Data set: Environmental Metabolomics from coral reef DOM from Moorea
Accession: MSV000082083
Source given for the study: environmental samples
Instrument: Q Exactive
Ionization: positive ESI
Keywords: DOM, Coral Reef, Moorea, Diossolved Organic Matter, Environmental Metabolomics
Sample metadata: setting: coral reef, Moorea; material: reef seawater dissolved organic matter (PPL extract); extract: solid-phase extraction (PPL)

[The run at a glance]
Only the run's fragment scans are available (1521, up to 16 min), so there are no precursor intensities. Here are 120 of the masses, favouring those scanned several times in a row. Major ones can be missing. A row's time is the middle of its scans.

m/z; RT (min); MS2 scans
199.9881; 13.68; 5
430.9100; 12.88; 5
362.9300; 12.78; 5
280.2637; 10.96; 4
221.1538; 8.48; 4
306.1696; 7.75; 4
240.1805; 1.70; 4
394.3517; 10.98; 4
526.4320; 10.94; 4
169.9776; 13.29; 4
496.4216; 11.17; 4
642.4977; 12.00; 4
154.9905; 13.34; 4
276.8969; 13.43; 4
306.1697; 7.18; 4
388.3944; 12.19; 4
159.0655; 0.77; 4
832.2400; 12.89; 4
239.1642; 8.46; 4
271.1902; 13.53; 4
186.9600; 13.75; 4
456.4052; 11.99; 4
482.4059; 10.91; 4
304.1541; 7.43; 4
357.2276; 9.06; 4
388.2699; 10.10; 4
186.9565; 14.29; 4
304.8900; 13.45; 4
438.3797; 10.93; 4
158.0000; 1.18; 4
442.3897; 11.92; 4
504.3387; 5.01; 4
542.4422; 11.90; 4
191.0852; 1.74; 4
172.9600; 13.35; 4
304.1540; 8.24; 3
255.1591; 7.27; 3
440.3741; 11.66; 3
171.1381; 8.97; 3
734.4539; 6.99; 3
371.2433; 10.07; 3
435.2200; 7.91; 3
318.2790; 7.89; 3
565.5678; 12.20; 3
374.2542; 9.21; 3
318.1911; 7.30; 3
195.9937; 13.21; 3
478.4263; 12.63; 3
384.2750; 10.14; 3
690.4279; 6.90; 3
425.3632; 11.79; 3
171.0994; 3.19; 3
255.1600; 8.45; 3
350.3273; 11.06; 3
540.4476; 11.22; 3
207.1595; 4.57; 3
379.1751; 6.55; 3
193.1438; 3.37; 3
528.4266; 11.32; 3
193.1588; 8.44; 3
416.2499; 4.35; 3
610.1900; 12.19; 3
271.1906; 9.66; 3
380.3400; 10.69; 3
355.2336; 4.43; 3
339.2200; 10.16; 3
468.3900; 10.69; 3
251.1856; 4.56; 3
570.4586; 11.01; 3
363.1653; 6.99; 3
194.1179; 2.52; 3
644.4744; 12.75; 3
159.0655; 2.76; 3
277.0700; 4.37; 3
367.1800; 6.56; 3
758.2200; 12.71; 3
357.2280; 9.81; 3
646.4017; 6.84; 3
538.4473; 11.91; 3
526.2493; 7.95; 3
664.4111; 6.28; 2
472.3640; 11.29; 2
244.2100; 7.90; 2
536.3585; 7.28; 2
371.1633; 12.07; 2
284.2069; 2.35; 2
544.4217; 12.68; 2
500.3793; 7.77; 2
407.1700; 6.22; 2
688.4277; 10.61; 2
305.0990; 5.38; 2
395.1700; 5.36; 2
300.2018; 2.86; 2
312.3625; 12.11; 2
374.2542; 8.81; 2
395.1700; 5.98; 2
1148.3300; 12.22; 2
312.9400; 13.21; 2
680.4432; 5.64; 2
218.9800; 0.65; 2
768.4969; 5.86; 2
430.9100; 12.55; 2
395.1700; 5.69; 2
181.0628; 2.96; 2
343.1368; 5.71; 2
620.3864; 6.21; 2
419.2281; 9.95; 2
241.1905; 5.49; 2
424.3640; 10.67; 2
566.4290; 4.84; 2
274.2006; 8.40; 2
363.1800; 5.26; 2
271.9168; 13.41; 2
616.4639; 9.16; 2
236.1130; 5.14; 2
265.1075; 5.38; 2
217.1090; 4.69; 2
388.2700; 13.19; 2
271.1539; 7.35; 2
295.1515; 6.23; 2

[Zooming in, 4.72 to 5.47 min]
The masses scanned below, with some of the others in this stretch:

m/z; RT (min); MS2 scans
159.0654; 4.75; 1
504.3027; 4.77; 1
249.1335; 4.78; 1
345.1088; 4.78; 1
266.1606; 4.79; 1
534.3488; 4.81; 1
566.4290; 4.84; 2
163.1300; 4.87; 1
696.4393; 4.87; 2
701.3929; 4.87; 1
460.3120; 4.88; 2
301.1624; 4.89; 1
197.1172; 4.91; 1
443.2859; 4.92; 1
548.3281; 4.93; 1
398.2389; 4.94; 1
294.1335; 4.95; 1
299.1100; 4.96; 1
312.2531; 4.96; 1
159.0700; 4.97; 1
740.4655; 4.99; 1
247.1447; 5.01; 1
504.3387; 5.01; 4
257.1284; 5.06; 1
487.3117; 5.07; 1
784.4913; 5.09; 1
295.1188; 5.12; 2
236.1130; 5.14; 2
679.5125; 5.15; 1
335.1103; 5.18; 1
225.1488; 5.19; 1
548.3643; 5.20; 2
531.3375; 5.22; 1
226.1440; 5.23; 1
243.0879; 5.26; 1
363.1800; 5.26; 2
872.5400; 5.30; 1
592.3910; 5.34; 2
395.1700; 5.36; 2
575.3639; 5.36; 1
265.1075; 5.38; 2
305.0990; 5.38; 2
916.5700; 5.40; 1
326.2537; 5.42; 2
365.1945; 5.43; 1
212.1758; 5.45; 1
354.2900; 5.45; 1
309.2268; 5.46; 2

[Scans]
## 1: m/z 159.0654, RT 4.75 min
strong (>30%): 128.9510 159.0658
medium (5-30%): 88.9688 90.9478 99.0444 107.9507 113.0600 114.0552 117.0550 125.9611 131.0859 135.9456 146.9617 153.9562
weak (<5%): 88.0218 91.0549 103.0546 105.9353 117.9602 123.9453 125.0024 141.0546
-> Mass differences fit C2H2O to 117.0550, CH2O2 to 113.0600, C2H4O2 to 99.0444. The ion is C7H11O4+. This scan alone may not settle the call.

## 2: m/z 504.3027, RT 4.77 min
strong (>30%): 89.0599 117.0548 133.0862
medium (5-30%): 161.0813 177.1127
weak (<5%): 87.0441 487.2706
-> Fragment formulas: 117.0548 C5H9O3+, 89.0599 C4H9O2+. [M+NH4]+ of C21H42O12, probably COC(=O)COCCOCCOCCOCCOCCOCCOCCOCCOCCO. Class: Carboxylic acids and derivatives.
Possible structures for C21H42O12 [M+NH4]+ (probability):
  COC(=O)COCCOCCOCCOCCOCCOCCOCCOCCOCCO (78%)
  other (22%)

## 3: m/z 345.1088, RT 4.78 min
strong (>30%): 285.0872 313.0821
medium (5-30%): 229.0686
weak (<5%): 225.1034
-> Mass differences fit CH4O to 313.0821, C2H4O2 to 285.0872. Assigned product ions: 313.0821 C16H13N2O5+, 285.0872 C15H13N2O4+. Likely formula C17H16N2O6 ([M+H]+, ion C17H17N2O6+).

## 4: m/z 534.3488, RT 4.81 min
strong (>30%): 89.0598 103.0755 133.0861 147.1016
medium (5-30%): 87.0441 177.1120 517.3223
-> Fragments: 103.0755 C5H11O2+, 89.0598 C4H9O2+. [M+NH4]+ of C23H48O12, probably COCCOCCOCCOCCOCCOCCOCCOCCOCCOCCOCCO. Class: Organooxygen compounds.
Possible structures for C23H48O12 [M+NH4]+ (probability):
  COCCOCCOCCOCCOCCOCCOCCOCCOCCOCCOCCO (77%)
  other (23%)

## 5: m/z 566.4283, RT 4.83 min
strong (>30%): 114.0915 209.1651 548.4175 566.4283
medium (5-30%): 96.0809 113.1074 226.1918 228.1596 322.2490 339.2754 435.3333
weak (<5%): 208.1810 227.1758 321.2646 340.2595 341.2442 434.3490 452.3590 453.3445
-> Mass differences fit H2O to 548.4175. Assigned ions: 548.4175 C30H54N5O4+, 209.1651 C12H21N2O+, 114.0915 C6H12NO+. [M+H]+ of C30H55N5O5; best candidate, uncertain: O=C1CCCCCNC(=O)CCCCCNC(=O)CCCCCNC(=O)CCCCCNC(=O)CCCCCN1.
Possible structures for C30H55N5O5 [M+H]+ (probability):
  O=C1CCCCCNC(=O)CCCCCNC(=O)CCCCCNC(=O)CCCCCNC(=O)CCCCCN1 (58%)
  other (42%)

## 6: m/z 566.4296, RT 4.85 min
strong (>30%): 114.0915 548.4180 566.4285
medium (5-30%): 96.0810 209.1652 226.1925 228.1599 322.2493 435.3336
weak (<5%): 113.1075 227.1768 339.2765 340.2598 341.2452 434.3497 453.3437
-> Mass differences fit H2O to 548.4180. Peaks explained: 548.4180 C30H54N5O4+, 114.0915 C6H12NO+. [M+H]+ of C30H55N5O5; best candidate, uncertain: O=C1CCCCCNC(=O)CCCCCNC(=O)CCCCCNC(=O)CCCCCNC(=O)CCCCCN1.
Possible structures for C30H55N5O5 [M+H]+ (probability):
  O=C1CCCCCNC(=O)CCCCCNC(=O)CCCCCNC(=O)CCCCCNC(=O)CCCCCN1 (58%)
  other (42%)

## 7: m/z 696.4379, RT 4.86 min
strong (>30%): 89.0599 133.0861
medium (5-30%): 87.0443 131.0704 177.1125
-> Peaks explained: 177.1125 C8H17O4+, 133.0861 C6H13O3+, 89.0599 C4H9O2+, 87.0443 C4H7O2+. [M+NH4]+ of C30H62O16, probably HO-PEG15-OH, OCCOCCOCCOCCOCCOCCOCCOCCOCCOCCOCCOCCOCCOCCOCCO. Class: Organooxygen compounds.
Possible structures for C30H62O16 [M+NH4]+ (probability):
  HO-PEG15-OH, OCCOCCOCCOCCOCCOCCOCCOCCOCCOCCOCCOCCOCCOCCOCCO (89%)
  other (11%)

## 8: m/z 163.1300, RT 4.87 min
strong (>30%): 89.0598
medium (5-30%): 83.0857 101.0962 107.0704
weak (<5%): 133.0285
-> Low-mass fragments fit 89.0598 C4H9O2+. Possible markers: 89.0598 (polyethylene glycol unit).

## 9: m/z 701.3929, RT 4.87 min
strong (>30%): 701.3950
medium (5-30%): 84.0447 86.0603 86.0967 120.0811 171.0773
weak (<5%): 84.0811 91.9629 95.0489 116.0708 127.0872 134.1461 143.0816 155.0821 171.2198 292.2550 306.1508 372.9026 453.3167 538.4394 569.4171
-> Elutes with scan 7, and together they fit one molecule, C30H62O16, as [M+NH4]+ there and [M+Na]+ here. From this scan alone: Low-mass fragments fit 120.0811 C8H10N+, 116.0708 C5H10NO2+, 86.0967 C5H12N+, 86.0603 C4H8NO+, 84.0447 C4H6NO+. Possible markers: 120.0811 (phenylalanine immonium), 86.0967 (leucine or isoleucine immonium), 84.0447 (glutamate or glutamine fragment).

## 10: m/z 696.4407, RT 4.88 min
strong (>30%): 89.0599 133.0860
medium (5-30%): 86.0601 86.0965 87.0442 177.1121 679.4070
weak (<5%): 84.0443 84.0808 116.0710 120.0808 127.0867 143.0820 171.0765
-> Assigned ions: 177.1121 C8H17O4+, 133.0860 C6H13O3+, 89.0599 C4H9O2+, 87.0442 C4H7O2+. [M+NH4]+ of C30H62O16, probably HO-PEG15-OH, OCCOCCOCCOCCOCCOCCOCCOCCOCCOCCOCCOCCOCCOCCOCCO. Class: Organooxygen compounds.
Possible structures for C30H62O16 [M+NH4]+ (probability):
  HO-PEG15-OH, OCCOCCOCCOCCOCCOCCOCCOCCOCCOCCOCCOCCOCCOCCOCCO (86%)
  other (14%)

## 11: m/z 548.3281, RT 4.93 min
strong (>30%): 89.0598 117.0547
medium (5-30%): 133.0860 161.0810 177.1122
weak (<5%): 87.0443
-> Fragment formulas: 117.0547 C5H9O3+, 89.0598 C4H9O2+. [M+NH4]+ of C23H46O13, probably COC(=O)COCCOCCOCCOCCOCCOCCOCCOCCOCCOCCO. Class: Carboxylic acids and derivatives.
Possible structures for C23H46O13 [M+NH4]+ (probability):
  COC(=O)COCCOCCOCCOCCOCCOCCOCCOCCOCCOCCO (73%)
  O=C(O)CCOCCOCCOCCOCCOCCOCCOCCOCCOCCOCCO (4%)
  other (23%)

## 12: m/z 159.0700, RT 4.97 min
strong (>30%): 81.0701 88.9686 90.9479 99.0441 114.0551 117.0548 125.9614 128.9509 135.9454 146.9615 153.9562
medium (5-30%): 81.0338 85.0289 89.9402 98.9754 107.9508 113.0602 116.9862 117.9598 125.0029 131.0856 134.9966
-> Reads as inorganic or metal-containing ion. This scan alone may not settle the call.

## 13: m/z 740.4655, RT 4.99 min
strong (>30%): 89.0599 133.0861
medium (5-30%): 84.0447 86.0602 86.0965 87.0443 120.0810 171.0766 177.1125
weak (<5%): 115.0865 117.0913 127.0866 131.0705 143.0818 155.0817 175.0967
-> Fragment formulas: 177.1125 C8H17O4+, 133.0861 C6H13O3+, 89.0599 C4H9O2+, 87.0443 C4H7O2+. [M+NH4]+ of C32H66O17, probably HO-PEG16-OH, OCCOCCOCCOCCOCCOCCOCCOCCOCCOCCOCCOCCOCCOCCOCCOCCO. Class: Organooxygen compounds.
Possible structures for C32H66O17 [M+NH4]+ (probability):
  HO-PEG16-OH, OCCOCCOCCOCCOCCOCCOCCOCCOCCOCCOCCOCCOCCOCCOCCOCCO (81%)
  other (19%)

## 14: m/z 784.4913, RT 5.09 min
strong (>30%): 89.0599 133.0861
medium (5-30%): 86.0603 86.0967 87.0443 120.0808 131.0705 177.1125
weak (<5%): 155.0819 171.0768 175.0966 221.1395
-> Fragments: 133.0861 C6H13O3+, 89.0599 C4H9O2+. [M+NH4]+ of C34H70O18, probably HO-PEG17-OH, OCCOCCOCCOCCOCCOCCOCCOCCOCCOCCOCCOCCOCCOCCOCCOCCOCCO. Class: Organooxygen compounds.
Possible structures for C34H70O18 [M+NH4]+ (probability):
  HO-PEG17-OH, OCCOCCOCCOCCOCCOCCOCCOCCOCCOCCOCCOCCOCCOCCOCCOCCOCCO (87%)
  other (13%)

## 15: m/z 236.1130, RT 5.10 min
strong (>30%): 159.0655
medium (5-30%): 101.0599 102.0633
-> Assigned ions: 159.0655 C7H11O4+, 101.0599 C5H9O2+. [M+NH4]+ of C9H14O6, probably triacetin, CC(=O)OCC(COC(C)=O)OC(C)=O.
Possible structures for C9H14O6 [M+NH4]+ (probability):
  triacetin, CC(=O)OCC(COC(C)=O)OC(C)=O (73%)
  1,1-diacetyloxypropan-2-yl acetate, CC(=O)OC(C)C(OC(C)=O)OC(C)=O (6%)
  other (21%)

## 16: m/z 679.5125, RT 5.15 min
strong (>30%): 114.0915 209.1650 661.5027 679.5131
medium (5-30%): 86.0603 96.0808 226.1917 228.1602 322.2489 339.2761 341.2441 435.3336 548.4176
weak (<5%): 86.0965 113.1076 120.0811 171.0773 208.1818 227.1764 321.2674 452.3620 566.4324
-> Mass differences fit H2O to 661.5027. Assigned product ions: 661.5027 C36H65N6O5+, 548.4176 C30H54N5O4+, 322.2489 C18H32N3O2+, 228.1602 C12H22NO3+, 209.1650 C12H21N2O+, 114.0915 C6H12NO+. Tentative composition C36H67N6O6+.

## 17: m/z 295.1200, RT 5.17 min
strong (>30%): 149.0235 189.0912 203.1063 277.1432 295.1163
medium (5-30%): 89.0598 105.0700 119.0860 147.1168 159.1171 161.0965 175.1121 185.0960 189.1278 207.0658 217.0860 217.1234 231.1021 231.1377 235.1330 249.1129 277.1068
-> Fragments: 203.1063 C13H15O2+, 189.0912 C12H13O2+, 161.0965 C11H13O+, 149.0235 C8H5O3+. Likely formula C15H18O6 ([M+H]+, ion C15H19O6+).

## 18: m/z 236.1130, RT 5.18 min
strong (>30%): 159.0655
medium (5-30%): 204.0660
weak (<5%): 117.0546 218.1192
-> [M+NH4]+ of C9H14O6, probably triacetin, CC(=O)OCC(COC(C)=O)OC(C)=O.
Possible structures for C9H14O6 [M+NH4]+ (probability):
  triacetin, CC(=O)OCC(COC(C)=O)OC(C)=O (80%)
  1,1-diacetyloxypropan-2-yl acetate, CC(=O)OC(C)C(OC(C)=O)OC(C)=O (4%)
  other (16%)

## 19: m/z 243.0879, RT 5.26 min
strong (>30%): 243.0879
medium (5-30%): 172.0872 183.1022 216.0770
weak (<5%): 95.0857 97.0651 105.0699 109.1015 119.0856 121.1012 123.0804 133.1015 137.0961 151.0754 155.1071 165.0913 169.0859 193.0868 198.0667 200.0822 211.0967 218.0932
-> Mass differences fit HCN to 216.0770, HNCO to 200.0822, CH3NO to 198.0667. Fragments: 216.0770 C11H10N3O2+, 172.0872 C10H10N3+. Likely lumichrome, Cc1cc2nc3[nH]c(=O)[nH]c(=O)c3nc2cc1C or a close isomer (C12H10N4O2, [M+H]+).

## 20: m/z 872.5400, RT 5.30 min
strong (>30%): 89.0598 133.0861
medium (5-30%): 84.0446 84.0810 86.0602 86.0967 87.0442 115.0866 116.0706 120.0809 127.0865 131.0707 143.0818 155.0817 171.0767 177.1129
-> Tentative composition C38H82NO20+. Class: Organooxygen compounds. This scan alone may not settle the call.

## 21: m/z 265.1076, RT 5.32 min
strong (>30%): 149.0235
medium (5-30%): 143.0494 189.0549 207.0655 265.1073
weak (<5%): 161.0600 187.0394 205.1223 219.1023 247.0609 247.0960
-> Assigned product ions: 207.0655 C11H11O4+, 189.0549 C11H9O3+, 149.0235 C8H5O3+, 143.0494 C10H7O+. The ion is C14H17O5+.

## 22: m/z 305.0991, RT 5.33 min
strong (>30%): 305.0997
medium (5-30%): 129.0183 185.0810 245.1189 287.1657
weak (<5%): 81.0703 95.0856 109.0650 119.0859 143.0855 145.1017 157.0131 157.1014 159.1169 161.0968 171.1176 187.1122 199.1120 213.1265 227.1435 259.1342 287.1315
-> Tentative composition C14H18NaO6+. This scan alone may not settle the call.

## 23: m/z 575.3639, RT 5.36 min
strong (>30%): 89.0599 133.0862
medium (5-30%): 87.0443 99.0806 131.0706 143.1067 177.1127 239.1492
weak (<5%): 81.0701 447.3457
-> Fragment formulas: 133.0862 C6H13O3+, 99.0806 C6H11O+, 89.0599 C4H9O2+. Likely formula C26H54O13 ([M+H]+, ion C26H55O13+). Class: Organooxygen compounds.
Possible structures for C26H54O13 [M+H]+ (probability):
  CCC(CO)(COCCOCCOCCOCCOCCO)COCCOCCOCCOCCOCCO (in silico) (11%)
  other (89%)

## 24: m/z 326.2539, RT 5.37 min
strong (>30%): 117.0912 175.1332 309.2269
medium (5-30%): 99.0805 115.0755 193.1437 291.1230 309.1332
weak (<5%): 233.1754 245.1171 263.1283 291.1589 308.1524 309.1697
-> Peaks explained: 309.2269 C15H33O6+, 193.1437 C9H21O4+, 175.1332 C9H19O3+, 117.0912 C6H13O2+, 115.0755 C6H11O2+, 99.0805 C6H11O+. Likely formula C15H32O6 ([M+NH4]+, ion C15H36NO6+). Class: Organooxygen compounds.

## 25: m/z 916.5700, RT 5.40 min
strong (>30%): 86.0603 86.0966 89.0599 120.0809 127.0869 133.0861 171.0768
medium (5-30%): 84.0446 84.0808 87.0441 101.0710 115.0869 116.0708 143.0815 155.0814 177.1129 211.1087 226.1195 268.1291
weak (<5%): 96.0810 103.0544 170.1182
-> Tentative composition C40H86NO21+. Class: Organooxygen compounds. This scan alone may not settle the call.

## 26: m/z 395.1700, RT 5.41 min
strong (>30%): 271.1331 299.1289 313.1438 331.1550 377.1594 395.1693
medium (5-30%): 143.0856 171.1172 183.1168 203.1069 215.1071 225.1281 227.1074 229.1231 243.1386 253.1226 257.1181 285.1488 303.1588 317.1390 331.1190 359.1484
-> Assigned ions: 377.1594 C20H25O7+, 331.1550 C19H23O5+, 313.1438 C19H21O4+, 299.1289 C18H19O4+. Likely formula C20H26O8 ([M+H]+, ion C20H27O8+).

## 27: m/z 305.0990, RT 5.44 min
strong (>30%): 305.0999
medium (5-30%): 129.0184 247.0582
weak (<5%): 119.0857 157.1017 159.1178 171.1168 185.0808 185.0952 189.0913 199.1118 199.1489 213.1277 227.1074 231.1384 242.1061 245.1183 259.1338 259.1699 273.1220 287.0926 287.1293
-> Tentative composition C14H18NaO6+. This scan alone may not settle the call.

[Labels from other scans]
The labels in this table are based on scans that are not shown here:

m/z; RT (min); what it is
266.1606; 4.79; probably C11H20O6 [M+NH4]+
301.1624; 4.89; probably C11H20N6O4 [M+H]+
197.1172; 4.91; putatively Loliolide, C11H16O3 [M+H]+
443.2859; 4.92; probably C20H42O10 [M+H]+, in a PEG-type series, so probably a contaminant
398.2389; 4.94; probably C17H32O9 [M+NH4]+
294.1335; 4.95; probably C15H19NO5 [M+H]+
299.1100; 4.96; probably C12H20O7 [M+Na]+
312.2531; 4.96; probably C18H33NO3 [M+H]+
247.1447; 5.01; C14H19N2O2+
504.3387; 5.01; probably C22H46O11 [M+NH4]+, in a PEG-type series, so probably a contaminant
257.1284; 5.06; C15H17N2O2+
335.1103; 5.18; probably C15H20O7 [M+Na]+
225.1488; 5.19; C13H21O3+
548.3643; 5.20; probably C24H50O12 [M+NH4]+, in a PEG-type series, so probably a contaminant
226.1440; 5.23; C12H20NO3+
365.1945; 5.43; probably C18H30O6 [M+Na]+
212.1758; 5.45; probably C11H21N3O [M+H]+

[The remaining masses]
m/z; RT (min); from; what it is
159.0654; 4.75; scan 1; probably C7H11O4+
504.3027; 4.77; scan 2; likely COC(=O)COCCOCCOCCOCCOCCOCCOCCOCCOCCO, C21H42O12 [M+NH4]+, usually a lab contaminant
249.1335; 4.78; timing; probably [M+H]+ of the molecule that gives 266.1606 (C11H20O6)
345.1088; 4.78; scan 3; probably C17H16N2O6 [M+H]+
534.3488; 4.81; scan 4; likely COCCOCCOCCOCCOCCOCCOCCOCCOCCOCCOCCO, C23H48O12 [M+NH4]+, usually a lab contaminant
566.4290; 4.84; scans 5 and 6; tentatively O=C1CCCCCNC(=O)CCCCCNC(=O)CCCCCNC(=O)CCCCCNC(=O)CCCCCN1, C30H55N5O5 [M+H]+, usually a lab contaminant
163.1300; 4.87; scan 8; no label
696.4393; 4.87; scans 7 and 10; likely HO-PEG15-OH, C30H62O16 [M+NH4]+, usually a lab contaminant
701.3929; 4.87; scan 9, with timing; probably [M+Na]+ of the molecule that gives 696.4393 (likely HO-PEG15-OH), usually a lab contaminant
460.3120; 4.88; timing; probably [M+NH4]+ of the molecule that gives 443.2859 (C20H42O10), in a PEG-type series, so probably a contaminant
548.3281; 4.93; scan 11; likely COC(=O)COCCOCCOCCOCCOCCOCCOCCOCCOCCOCCO, C23H46O13 [M+NH4]+, usually a lab contaminant
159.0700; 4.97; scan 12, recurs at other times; probably an inorganic or metal-containing ion (perhaps background, or a peak's tail)
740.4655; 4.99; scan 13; likely HO-PEG16-OH, C32H66O17 [M+NH4]+, usually a lab contaminant
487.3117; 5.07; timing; probably [M+H]+ of the molecule that gives 504.3387 (C22H46O11), in a PEG-type series, so probably a contaminant
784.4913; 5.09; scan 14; likely HO-PEG17-OH, C34H70O18 [M+NH4]+, usually a lab contaminant
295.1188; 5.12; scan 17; probably C15H18O6 [M+H]+
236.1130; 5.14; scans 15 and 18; likely triacetin, C9H14O6 [M+NH4]+
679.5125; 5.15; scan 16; tentatively C36H67N6O6+
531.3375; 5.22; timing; probably [M+H]+ of the molecule that gives 548.3643 (C24H50O12), in a PEG-type series, so probably a contaminant
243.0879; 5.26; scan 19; likely lumichrome or an isomer, C12H10N4O2 [M+H]+
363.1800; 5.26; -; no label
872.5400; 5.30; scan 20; tentatively C38H82NO20+
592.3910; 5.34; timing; probably [M+NH4]+ of the molecule that gives 575.3639 (C26H54O13), in a PEG-type series, so probably a contaminant
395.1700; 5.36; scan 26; probably C20H26O8 [M+H]+
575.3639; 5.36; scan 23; probably C26H54O13 [M+H]+, in a PEG-type series, so probably a contaminant
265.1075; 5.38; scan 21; C14H17O5+
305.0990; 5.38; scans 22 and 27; tentatively C14H18NaO6+
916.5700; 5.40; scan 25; tentatively C40H86NO21+
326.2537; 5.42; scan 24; probably C15H32O6 [M+NH4]+
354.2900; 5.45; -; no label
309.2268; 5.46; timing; probably [M+H]+ of the molecule that gives 326.2537 (C15H32O6)

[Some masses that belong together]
- At 4.79 min, 2 masses probably come from one molecule, C11H20O6: 266.1606 [M+NH4]+ and 249.1335 [M+H]+.
- At 4.87 min, 2 masses probably come from one molecule, likely HO-PEG15-OH (C30H62O16), usually a lab contaminant: 696.4393 [M+NH4]+ and 701.3929 [M+Na]+.
- At 4.92 min, 2 masses probably come from one molecule, C20H42O10, in a PEG-type series, so probably a contaminant: 443.2859 [M+H]+ and 460.3120 [M+NH4]+.
- At 5.01 min, 2 masses probably come from one molecule, C22H46O11, in a PEG-type series, so probably a contaminant: 504.3387 [M+NH4]+ and 487.3117 [M+H]+.
- At 5.20 min, 2 masses probably come from one molecule, C24H50O12, in a PEG-type series, so probably a contaminant: 548.3643 [M+NH4]+ and 531.3375 [M+H]+.
- At 5.36 min, 2 masses probably come from one molecule, C26H54O13, in a PEG-type series, so probably a contaminant: 575.3639 [M+H]+ and 592.3910 [M+NH4]+.
- At 5.42 min, 2 masses probably come from one molecule, C15H32O6: 326.2537 [M+NH4]+ and 309.2268 [M+H]+.